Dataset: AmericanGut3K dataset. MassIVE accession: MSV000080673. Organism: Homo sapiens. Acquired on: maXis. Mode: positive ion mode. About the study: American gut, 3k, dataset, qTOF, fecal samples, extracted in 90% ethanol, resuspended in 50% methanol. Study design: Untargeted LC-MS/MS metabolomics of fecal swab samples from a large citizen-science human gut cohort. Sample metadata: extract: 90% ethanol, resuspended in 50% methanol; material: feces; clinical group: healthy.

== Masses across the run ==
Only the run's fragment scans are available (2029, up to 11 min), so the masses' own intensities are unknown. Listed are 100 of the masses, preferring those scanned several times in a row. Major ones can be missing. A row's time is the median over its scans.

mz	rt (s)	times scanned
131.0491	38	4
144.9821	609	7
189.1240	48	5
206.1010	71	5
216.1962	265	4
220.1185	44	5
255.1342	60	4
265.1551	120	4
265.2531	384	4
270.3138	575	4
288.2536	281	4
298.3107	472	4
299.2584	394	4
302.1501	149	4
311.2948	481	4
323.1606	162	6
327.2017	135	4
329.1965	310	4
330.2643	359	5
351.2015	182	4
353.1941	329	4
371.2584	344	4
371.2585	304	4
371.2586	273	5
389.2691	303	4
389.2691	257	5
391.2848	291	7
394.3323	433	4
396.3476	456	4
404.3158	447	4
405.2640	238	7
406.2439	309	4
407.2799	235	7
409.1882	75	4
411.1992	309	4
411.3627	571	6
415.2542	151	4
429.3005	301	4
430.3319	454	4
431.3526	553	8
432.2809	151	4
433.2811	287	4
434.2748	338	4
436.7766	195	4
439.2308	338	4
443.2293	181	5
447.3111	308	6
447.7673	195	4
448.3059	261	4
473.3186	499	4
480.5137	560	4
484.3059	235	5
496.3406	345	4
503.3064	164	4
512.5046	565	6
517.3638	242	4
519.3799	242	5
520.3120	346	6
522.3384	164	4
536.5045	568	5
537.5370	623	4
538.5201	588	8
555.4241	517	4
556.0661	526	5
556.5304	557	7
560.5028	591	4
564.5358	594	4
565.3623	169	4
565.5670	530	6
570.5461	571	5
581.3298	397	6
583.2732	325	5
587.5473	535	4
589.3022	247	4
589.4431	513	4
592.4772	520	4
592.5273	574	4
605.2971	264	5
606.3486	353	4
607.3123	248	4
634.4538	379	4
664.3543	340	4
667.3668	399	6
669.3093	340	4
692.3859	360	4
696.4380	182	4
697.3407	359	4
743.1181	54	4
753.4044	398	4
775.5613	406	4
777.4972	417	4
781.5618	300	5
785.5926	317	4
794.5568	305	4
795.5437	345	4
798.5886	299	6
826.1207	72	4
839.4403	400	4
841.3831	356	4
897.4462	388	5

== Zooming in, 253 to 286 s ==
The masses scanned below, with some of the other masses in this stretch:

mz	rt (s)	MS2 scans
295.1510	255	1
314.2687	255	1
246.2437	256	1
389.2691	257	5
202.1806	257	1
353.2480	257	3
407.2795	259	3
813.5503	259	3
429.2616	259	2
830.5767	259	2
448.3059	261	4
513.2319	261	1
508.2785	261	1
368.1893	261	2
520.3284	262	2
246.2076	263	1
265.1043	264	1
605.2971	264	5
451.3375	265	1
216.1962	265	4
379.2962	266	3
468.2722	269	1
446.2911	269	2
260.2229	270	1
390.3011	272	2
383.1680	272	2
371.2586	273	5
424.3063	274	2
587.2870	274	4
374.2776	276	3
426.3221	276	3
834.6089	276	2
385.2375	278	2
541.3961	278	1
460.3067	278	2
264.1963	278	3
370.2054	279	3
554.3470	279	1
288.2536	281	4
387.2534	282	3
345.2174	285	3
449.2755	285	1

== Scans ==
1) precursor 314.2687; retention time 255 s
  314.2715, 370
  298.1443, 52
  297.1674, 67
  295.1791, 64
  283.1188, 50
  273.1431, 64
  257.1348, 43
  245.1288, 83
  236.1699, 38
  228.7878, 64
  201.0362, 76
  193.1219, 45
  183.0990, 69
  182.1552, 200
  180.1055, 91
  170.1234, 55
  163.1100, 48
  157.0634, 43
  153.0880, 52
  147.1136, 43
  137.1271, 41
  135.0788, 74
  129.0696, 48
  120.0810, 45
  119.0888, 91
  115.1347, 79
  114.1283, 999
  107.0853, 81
Ion formula C18H36NO3+; adduct and structure open. Confidence 0.94.
Peaks: 107.0853 C8H11+; 114.1283 C7H16N+; 120.0810 C8H10N+; 129.0696 C10H9+; 314.2715 C18H36NO3+ precursor

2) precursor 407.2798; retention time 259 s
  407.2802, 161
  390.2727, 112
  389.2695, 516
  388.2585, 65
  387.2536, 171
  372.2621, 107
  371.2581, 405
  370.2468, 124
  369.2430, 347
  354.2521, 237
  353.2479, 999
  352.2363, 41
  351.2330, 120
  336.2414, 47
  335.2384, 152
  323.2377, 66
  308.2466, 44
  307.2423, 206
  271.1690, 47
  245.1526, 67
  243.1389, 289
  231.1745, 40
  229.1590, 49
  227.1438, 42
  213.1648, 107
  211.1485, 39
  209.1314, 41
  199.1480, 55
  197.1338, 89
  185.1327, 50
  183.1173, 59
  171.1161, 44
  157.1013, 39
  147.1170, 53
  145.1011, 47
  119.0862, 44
Formula C24H38O5, ion [M+H]+. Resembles 3-alpha-7-beta-12-keto (CC(CCC(=O)O)C1CCC2C3C(O)CC4CC(O)CCC4(C)C3CC(=O)C12C) but not peak for peak; possibly an isomer.
Peaks: 119.0862 C9H11+; 145.1011 C11H13+; 147.1170 C11H15+; 157.1013 C12H13+; 171.1161 C13H15+; 183.1173 C14H15+; 185.1327 C14H17+; 199.1480 C15H19+; 211.1485 C16H19+; 213.1648 C16H21+ (C8H18O5 lost); 231.1745 C16H23O+ (C8H16O4 lost); 245.1526 C16H21O2+ (C8H18O3 lost); 307.2423 C23H31+; 335.2384 C24H31O+; 353.2479 C24H33O2+ (3 H2O lost); 371.2581 C24H35O3+ (2 H2O lost); 389.2695 C24H37O4+ (H2O lost); 407.2802 C24H39O5+ precursor

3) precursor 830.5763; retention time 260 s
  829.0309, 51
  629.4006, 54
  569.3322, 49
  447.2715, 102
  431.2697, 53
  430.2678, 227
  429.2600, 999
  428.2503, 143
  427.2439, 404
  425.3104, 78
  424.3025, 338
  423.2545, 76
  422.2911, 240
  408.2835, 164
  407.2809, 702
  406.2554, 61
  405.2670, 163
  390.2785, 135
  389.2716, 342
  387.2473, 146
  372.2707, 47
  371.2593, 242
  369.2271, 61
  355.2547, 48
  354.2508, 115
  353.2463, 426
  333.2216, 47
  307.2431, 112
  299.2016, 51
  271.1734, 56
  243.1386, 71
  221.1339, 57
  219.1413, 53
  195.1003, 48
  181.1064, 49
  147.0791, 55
Comes out with scan 2, and the two masses fit one molecule, C24H38O5, as [M+H]+ there and [2M+NH4]+ here. That would make the ion C48H80NO10+.
Peaks: 181.1064 C7H17O5+; 243.1386 C16H19O2+; 299.2016 C20H27O2+; 307.2431 C23H31+; 333.2216 C24H29O+; 353.2463 C24H33O2+; 369.2271 C20H33O6+; 371.2593 C24H35O3+; 372.2707 C27H34N+; 389.2716 C27H35NO+•; 390.2785 C27H36NO+; 405.2670 C27H35NO2+•; 407.2809 C24H39O5+; 422.2911 C24H40NO5+; 423.2545 C27H35O4+; 425.3104 C21H45O8+; 427.2439 C33H31+; 428.2503 C18H38NO10+; 429.2600 C33H33+; 430.2678 C33H34+•; 569.3322 C30H49O10+

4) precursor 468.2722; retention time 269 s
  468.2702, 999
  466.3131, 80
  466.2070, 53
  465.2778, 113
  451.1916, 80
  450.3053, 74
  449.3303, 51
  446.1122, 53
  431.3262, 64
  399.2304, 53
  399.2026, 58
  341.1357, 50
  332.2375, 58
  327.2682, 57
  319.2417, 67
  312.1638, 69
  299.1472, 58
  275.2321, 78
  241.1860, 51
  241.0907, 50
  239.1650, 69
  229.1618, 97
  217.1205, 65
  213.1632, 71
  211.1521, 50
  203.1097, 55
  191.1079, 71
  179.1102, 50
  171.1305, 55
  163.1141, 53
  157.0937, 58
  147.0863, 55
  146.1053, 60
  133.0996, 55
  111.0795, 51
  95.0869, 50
Tentative composition C26H39NNaO5+. Another ion of the same compound would help confirm this.

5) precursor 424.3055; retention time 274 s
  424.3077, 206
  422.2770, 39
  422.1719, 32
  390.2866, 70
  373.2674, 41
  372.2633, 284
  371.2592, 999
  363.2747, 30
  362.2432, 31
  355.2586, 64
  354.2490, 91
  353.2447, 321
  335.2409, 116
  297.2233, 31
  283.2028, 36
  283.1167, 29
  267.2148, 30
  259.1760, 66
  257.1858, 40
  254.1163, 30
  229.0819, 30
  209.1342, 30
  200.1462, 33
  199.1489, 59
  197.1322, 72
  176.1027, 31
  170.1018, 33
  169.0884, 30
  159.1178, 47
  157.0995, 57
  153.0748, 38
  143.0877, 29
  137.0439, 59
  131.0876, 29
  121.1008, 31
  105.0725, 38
Ion formula C24H42NO5+; adduct and structure open. Confidence 1.00. Class: Steroids and steroid derivatives.
Peaks: 137.0439 C4H9O5+; 159.1178 C12H15+; 197.1322 C15H17+; 199.1489 C15H19+; 371.2592 C24H35O3+ (2 H2O + NH3 lost); 424.3077 C24H42NO5+ precursor
Structure candidates for C24H38O5 [M+NH4]+, most likely first: 3-alpha-7-beta-12-keto, CC(CCC(=O)O)C1CCC2C3C(O)CC4CC(O)CCC4(C)C3CC(=O)C12C (0.26); 7-Ketodeoxycholic acid, CC(CCC(=O)O)C1CCC2C3C(=O)CC4CC(O)CCC4(C)C3CC(O)C12C (0.19); 3-Dehydrocholic acid, CC(CCC(=O)O)C1CCC2C3C(O)CC4CC(=O)CCC4(C)C3CC(O)C12C (0.03); none of these (0.52)

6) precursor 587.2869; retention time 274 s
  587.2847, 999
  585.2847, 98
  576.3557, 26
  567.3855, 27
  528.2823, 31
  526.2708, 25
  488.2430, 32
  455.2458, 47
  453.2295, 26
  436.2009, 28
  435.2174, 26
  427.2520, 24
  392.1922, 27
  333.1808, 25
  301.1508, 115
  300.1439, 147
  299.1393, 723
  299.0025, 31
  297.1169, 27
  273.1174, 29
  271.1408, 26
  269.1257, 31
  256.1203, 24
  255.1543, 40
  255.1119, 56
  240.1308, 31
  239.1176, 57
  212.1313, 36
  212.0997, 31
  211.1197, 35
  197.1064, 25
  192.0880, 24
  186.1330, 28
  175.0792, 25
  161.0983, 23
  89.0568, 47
C33H39N4O6+; most likely C33H38N4O6 as [M+H]+. No structure assigned. Confidence 0.74.
Peaks: 211.1197 C9H15N4O2+; 239.1176 C15H15N2O+; 255.1119 C15H15N2O2+; 255.1543 C9H23N2O6+; 299.1393 C17H19N2O3+; 301.1508 C12H21N4O5+; 488.2430 C30H34NO5+ (C3H5N3O lost); 587.2847 C33H39N4O6+ precursor
Structure candidates for C33H38N4O6 [M+H]+, most likely first: CC=C1C(=Cc2[nH]c(C=c3[nH]c(=CC4=NC(=O)C(CC)=C4C)c(C)c3CCC(=O)O)c(CCC(=O)O)c2C)N=C(O)C1C (0.21); C=Cc1c(CC2=NC(=O)C(CCC(=O)O)=C2C)[nH]c(Cc2[nH]c(CC3=NC(=O)C(CCC(=O)O)=C3C)c(C)c2CC)c1C (0.08); C=CC1=C(C)C(=Cc2[nH]c(Cc3[nH]c(C=C4NC(=O)C(C=C)=C4C)c(C)c3CCC(O)O)c(CCC(=O)O)c2C)NC1=O (0.04); none of these (0.67)

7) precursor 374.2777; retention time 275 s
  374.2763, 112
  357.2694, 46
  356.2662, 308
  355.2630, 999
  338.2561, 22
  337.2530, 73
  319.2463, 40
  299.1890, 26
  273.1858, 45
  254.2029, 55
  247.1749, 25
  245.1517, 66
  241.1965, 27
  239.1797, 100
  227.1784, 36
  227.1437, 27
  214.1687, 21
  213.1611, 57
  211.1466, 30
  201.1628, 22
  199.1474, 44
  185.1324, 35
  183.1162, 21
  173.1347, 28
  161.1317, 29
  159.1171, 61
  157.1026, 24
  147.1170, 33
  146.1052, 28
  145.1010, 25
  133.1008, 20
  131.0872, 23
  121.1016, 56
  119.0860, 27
Tentative composition C24H37O3+. What was isolated is the M+1 isotope of that ion. Confidence 0.81.

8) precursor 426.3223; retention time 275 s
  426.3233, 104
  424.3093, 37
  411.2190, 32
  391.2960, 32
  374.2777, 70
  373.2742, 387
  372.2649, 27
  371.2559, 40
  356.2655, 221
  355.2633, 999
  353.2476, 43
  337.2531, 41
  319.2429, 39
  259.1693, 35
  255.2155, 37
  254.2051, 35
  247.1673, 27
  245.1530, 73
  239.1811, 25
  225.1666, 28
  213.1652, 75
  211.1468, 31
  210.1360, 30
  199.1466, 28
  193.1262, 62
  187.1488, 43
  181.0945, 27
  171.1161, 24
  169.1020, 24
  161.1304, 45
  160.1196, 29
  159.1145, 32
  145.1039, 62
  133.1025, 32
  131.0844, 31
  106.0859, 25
[M+NH4]+ of C24H40O5; probably cholic acid, CC(CCC(=O)O)C1CCC2C3C(O)CC4CC(O)CCC4(C)C3CC(O)C12C or a near isomer. A better scan would help confirm this. Confidence 0.72.
Peaks: 187.1488 C14H19+; 337.2531 C24H33O+; 355.2633 C24H35O2+; 373.2742 C24H37O3+ (2 H2O + NH3 lost); 426.3233 C24H44NO5+ precursor
Structure candidates for C24H40O5 [M+NH4]+, most likely first: cholic acid, CC(CCC(=O)O)C1CCC2C3C(O)CC4CC(O)CCC4(C)C3CC(O)C12C (0.17); 1,3,12-Trihydroxycholan-24-oic acid, CC(CCC(=O)O)C1CCC2C3CCC4CC(O)CC(O)C4(C)C3CC(O)C12C (0.06); 1beta,3alpha,7alpha-Trihydroxy-5beta-cholan-24-oic Acid, CC(CCC(=O)O)C1CCC2C3C(O)CC4CC(O)CC(O)C4(C)C3CCC12C (0.06); avicholic acid, CC(CCC(=O)O)C1C(O)CC2C3C(O)CC4CC(O)CCC4(C)C3CCC21C (0.04); CC(CCC(=O)O)C1CC(O)C2C3CCC4CC(O)CCC4(C)C3C(O)CC12C (0.04); none of these (0.63)

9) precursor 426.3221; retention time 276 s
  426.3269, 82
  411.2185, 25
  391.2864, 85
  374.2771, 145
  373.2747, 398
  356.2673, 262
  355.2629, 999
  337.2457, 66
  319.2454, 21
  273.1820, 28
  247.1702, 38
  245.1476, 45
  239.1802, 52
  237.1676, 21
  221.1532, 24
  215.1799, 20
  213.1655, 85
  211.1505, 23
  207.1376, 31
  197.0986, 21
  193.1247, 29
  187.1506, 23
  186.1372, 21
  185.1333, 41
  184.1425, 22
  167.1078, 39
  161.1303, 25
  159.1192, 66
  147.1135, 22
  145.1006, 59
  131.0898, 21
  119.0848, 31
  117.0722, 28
[M+NH4]+ of C24H40O5; probably cholic acid, CC(CCC(=O)O)C1CCC2C3C(O)CC4CC(O)CCC4(C)C3CC(O)C12C or a near isomer. Confidence 0.74. Class: Steroids and steroid derivatives. A better scan would help confirm this.
Peaks: 145.1006 C11H13+; 185.1333 C14H17+; 355.2629 C24H35O2+; 373.2747 C24H37O3+ (2 H2O + NH3 lost); 391.2864 C24H39O4+ (H2O + NH3 lost)
Structure candidates for C24H40O5 [M+NH4]+, most likely first: cholic acid, CC(CCC(=O)O)C1CCC2C3C(O)CC4CC(O)CCC4(C)C3CC(O)C12C (0.13); Muricholic acid, CC(CCC(=O)O)C1CCC2C3C(O)C(O)C4CC(O)CCC4(C)C3CCC12C (0.05); 1,3,12-Trihydroxycholan-24-oic acid, CC(CCC(=O)O)C1CCC2C3CCC4CC(O)CC(O)C4(C)C3CC(O)C12C (0.04); none of these (0.78)

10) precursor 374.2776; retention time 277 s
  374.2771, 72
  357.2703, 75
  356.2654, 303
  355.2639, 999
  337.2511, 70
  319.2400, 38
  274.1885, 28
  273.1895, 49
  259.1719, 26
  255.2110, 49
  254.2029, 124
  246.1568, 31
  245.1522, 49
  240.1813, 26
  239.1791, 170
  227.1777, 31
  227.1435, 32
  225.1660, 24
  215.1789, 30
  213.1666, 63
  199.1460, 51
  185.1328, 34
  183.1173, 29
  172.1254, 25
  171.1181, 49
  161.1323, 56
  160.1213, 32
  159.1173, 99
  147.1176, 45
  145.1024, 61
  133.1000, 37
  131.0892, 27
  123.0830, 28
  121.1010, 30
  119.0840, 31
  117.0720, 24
Fragments with one fitting formula: 161.1323 C12H17+, 159.1173 C12H15+.

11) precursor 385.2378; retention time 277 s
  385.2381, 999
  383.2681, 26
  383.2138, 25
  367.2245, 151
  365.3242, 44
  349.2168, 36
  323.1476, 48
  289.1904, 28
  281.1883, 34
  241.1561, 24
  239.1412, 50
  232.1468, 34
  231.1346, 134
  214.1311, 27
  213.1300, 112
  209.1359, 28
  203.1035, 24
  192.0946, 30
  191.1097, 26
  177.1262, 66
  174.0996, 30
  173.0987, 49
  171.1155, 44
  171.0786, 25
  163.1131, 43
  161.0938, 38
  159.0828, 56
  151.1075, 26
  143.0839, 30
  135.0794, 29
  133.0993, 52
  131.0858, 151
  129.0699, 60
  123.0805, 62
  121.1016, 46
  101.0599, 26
Ion formula C24H33O4+; adduct and structure open.

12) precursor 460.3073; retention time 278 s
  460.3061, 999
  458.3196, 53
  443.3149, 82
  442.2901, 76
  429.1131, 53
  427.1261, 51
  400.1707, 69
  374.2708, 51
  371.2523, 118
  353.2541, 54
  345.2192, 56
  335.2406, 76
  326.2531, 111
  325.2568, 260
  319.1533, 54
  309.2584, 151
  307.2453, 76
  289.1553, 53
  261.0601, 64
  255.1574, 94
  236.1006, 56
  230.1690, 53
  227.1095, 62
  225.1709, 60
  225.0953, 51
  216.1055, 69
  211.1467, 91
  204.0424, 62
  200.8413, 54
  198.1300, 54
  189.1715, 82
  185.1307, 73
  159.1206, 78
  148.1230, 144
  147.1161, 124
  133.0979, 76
Tentative composition C27H42NO5+.

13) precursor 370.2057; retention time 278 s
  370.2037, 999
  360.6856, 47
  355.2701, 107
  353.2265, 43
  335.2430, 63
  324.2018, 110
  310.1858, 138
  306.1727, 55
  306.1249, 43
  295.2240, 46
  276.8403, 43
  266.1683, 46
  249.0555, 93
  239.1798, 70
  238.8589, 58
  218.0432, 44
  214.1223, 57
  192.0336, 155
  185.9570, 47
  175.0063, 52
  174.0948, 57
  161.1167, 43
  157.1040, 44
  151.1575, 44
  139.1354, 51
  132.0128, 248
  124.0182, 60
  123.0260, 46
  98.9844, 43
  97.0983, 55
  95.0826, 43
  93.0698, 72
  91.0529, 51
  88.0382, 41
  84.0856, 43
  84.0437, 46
Tentative composition C19H32NO4S+. A better scan would help confirm this.

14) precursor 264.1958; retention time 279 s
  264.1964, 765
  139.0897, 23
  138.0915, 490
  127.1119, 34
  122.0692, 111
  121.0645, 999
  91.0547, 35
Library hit: CCCCCCCC(=O)NCCc1ccc(O)cc1; C16H25NO2; [M+H]+.
Peaks: 91.0547 C7H7+ benzyl/tropylium; 121.0645 C8H9O+ (C8H17NO lost); 127.1119 C8H15O+ (C8H11NO lost); 138.0915 C8H12NO+ (C8H14O lost); 264.1964 C16H26NO2+ precursor

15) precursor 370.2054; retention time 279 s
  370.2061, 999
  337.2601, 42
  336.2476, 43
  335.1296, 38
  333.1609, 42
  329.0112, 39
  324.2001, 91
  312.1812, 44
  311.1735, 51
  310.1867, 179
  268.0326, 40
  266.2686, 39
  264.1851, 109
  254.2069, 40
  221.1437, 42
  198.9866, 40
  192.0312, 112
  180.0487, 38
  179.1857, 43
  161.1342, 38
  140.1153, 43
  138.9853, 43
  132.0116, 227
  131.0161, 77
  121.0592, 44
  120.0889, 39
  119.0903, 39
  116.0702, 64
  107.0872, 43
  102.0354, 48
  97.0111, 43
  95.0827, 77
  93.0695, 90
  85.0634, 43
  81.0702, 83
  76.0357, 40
Tentative composition C19H32NO4S+. A better scan would help confirm this.

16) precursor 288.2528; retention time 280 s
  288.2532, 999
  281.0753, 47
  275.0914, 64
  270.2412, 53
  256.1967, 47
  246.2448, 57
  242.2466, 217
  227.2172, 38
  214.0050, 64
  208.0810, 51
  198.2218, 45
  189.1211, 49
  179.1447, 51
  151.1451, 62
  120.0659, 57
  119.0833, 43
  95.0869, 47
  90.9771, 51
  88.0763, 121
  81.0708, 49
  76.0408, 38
Tentative composition C16H34NO3+.

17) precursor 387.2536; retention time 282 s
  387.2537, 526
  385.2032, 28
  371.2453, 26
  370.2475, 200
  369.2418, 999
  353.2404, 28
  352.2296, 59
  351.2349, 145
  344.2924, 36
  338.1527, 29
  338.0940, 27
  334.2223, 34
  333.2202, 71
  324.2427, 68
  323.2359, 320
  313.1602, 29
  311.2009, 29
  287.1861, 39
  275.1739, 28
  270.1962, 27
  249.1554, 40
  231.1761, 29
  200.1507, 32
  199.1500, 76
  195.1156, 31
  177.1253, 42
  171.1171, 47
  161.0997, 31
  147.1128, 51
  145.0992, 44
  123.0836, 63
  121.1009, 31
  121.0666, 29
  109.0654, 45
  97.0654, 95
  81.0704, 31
Ion formula C24H35O4+; adduct and structure open. A better scan would help confirm this. Confidence 0.97.
Peaks: 97.0654 C6H9O+; 109.0654 C7H9O+; 171.1171 C13H15+; 323.2359 C23H31O+ (CH2O2 + H2O lost); 333.2202 C24H29O+ (3 H2O lost); 369.2418 C24H33O3+ (H2O lost); 387.2537 C24H35O4+ precursor

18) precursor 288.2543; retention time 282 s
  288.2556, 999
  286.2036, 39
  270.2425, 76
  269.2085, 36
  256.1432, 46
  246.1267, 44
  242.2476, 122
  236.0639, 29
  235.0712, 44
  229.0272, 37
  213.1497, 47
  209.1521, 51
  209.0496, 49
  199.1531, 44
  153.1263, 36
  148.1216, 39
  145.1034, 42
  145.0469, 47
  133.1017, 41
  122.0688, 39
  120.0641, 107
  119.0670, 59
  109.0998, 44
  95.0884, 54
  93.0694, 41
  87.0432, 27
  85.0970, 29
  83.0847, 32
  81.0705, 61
Mass differences fit H2O to 270.2425, CH2O2 to 242.2476. Fragments with one fitting formula: 81.0705 C6H9+.

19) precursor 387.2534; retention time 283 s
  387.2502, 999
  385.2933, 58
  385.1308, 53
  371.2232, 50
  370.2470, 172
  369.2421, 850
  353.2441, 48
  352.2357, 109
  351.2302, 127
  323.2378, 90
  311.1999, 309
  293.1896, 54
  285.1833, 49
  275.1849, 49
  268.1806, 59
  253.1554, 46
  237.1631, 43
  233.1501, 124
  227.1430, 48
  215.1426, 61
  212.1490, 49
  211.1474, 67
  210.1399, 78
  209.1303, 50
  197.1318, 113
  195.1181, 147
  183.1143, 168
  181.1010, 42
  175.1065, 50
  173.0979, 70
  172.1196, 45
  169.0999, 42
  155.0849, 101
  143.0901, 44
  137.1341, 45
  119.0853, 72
Mass differences fit H2O to 369.2421, CH2O2 + H2O to 323.2378. Candidate ion formulas, none certain: C24H35O4+, score 0.93. If C24H35O4+: fragment formulas: 371.2232 C23H31O4+, 369.2421 C24H33O3+, 351.2302 C24H31O2+, 323.2378 C23H31O+, 311.1999 C21H27O2+, 293.1896 C21H25O+, 237.1631 C18H21+, 227.1430 C16H19O+, 215.1426 C15H19O+, 211.1474 C16H19+, 197.1318 C15H17+, 181.1010 C14H13+, 155.0849 C12H11+, 119.0853 C9H11+.

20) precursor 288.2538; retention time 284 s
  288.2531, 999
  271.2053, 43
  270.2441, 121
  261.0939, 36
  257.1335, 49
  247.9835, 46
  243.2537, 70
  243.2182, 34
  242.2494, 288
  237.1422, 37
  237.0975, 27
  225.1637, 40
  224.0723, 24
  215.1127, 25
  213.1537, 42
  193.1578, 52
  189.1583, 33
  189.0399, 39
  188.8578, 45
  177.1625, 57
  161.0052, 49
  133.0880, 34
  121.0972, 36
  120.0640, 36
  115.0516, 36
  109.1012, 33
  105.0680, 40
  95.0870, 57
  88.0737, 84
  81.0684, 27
Ion formula C16H34NO3+; adduct and structure open.

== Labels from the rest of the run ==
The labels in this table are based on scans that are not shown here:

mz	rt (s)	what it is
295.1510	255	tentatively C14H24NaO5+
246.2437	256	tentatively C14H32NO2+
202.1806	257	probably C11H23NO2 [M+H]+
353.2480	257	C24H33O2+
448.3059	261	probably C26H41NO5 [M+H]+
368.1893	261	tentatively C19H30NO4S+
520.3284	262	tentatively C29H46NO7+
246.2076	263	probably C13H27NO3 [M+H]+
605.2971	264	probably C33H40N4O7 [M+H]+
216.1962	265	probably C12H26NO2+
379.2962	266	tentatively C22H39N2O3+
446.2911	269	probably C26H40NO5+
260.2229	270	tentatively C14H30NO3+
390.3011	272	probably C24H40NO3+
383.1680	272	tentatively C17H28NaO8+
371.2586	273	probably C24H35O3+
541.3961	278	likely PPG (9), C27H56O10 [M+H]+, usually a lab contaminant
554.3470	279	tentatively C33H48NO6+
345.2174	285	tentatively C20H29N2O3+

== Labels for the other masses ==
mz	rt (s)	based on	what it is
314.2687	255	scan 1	C18H36NO3+
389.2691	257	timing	probably [M+H-H2O]+ of the molecule that gives 407.2795 (tentatively 3-alpha-7-beta-12-keto or an isomer)
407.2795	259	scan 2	tentatively 3-alpha-7-beta-12-keto or an isomer, C24H38O5 [M+H]+
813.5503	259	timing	probably [2M+H]+ of the molecule that gives 407.2795 (tentatively 3-alpha-7-beta-12-keto or an isomer)
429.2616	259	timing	probably [M+Na]+ of the molecule that gives 407.2795 (tentatively 3-alpha-7-beta-12-keto or an isomer)
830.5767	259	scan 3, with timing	probably [2M+NH4]+ of the molecule that gives 407.2795 (tentatively 3-alpha-7-beta-12-keto or an isomer)
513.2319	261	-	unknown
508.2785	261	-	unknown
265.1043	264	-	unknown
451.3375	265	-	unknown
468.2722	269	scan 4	tentatively C26H39NNaO5+
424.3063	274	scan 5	C24H42NO5+
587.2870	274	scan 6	probably C33H38N4O6 [M+H]+
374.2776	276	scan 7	perhaps an isotope peak of C24H37O3+
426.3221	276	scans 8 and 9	likely cholic acid or an isomer, C24H40O5 [M+NH4]+
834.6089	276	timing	probably [2M+NH4]+ of the molecule that gives 426.3221 (likely cholic acid or an isomer)
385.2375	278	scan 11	probably C24H33O4+
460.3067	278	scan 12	tentatively C27H42NO5+
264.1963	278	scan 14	putatively CCCCCCCC(=O)NCCc1ccc(O)cc1, C16H25NO2 [M+H]+
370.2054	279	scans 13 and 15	tentatively C19H32NO4S+
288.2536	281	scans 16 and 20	tentatively C16H34NO3+
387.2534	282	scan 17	probably C24H35O4+
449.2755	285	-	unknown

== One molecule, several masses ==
- At 259 s, 5 masses probably come from one molecule, tentatively 3-alpha-7-beta-12-keto or an isomer (C24H38O5): 407.2795 [M+H]+, 429.2616 [M+Na]+, 389.2691 [M+H-H2O]+, 813.5503 [2M+H]+ and 830.5767 [2M+NH4]+.
- At 276 s, 2 masses probably come from one molecule, likely cholic acid or an isomer (C24H40O5): 426.3221 [M+NH4]+ and 834.6089 [2M+NH4]+.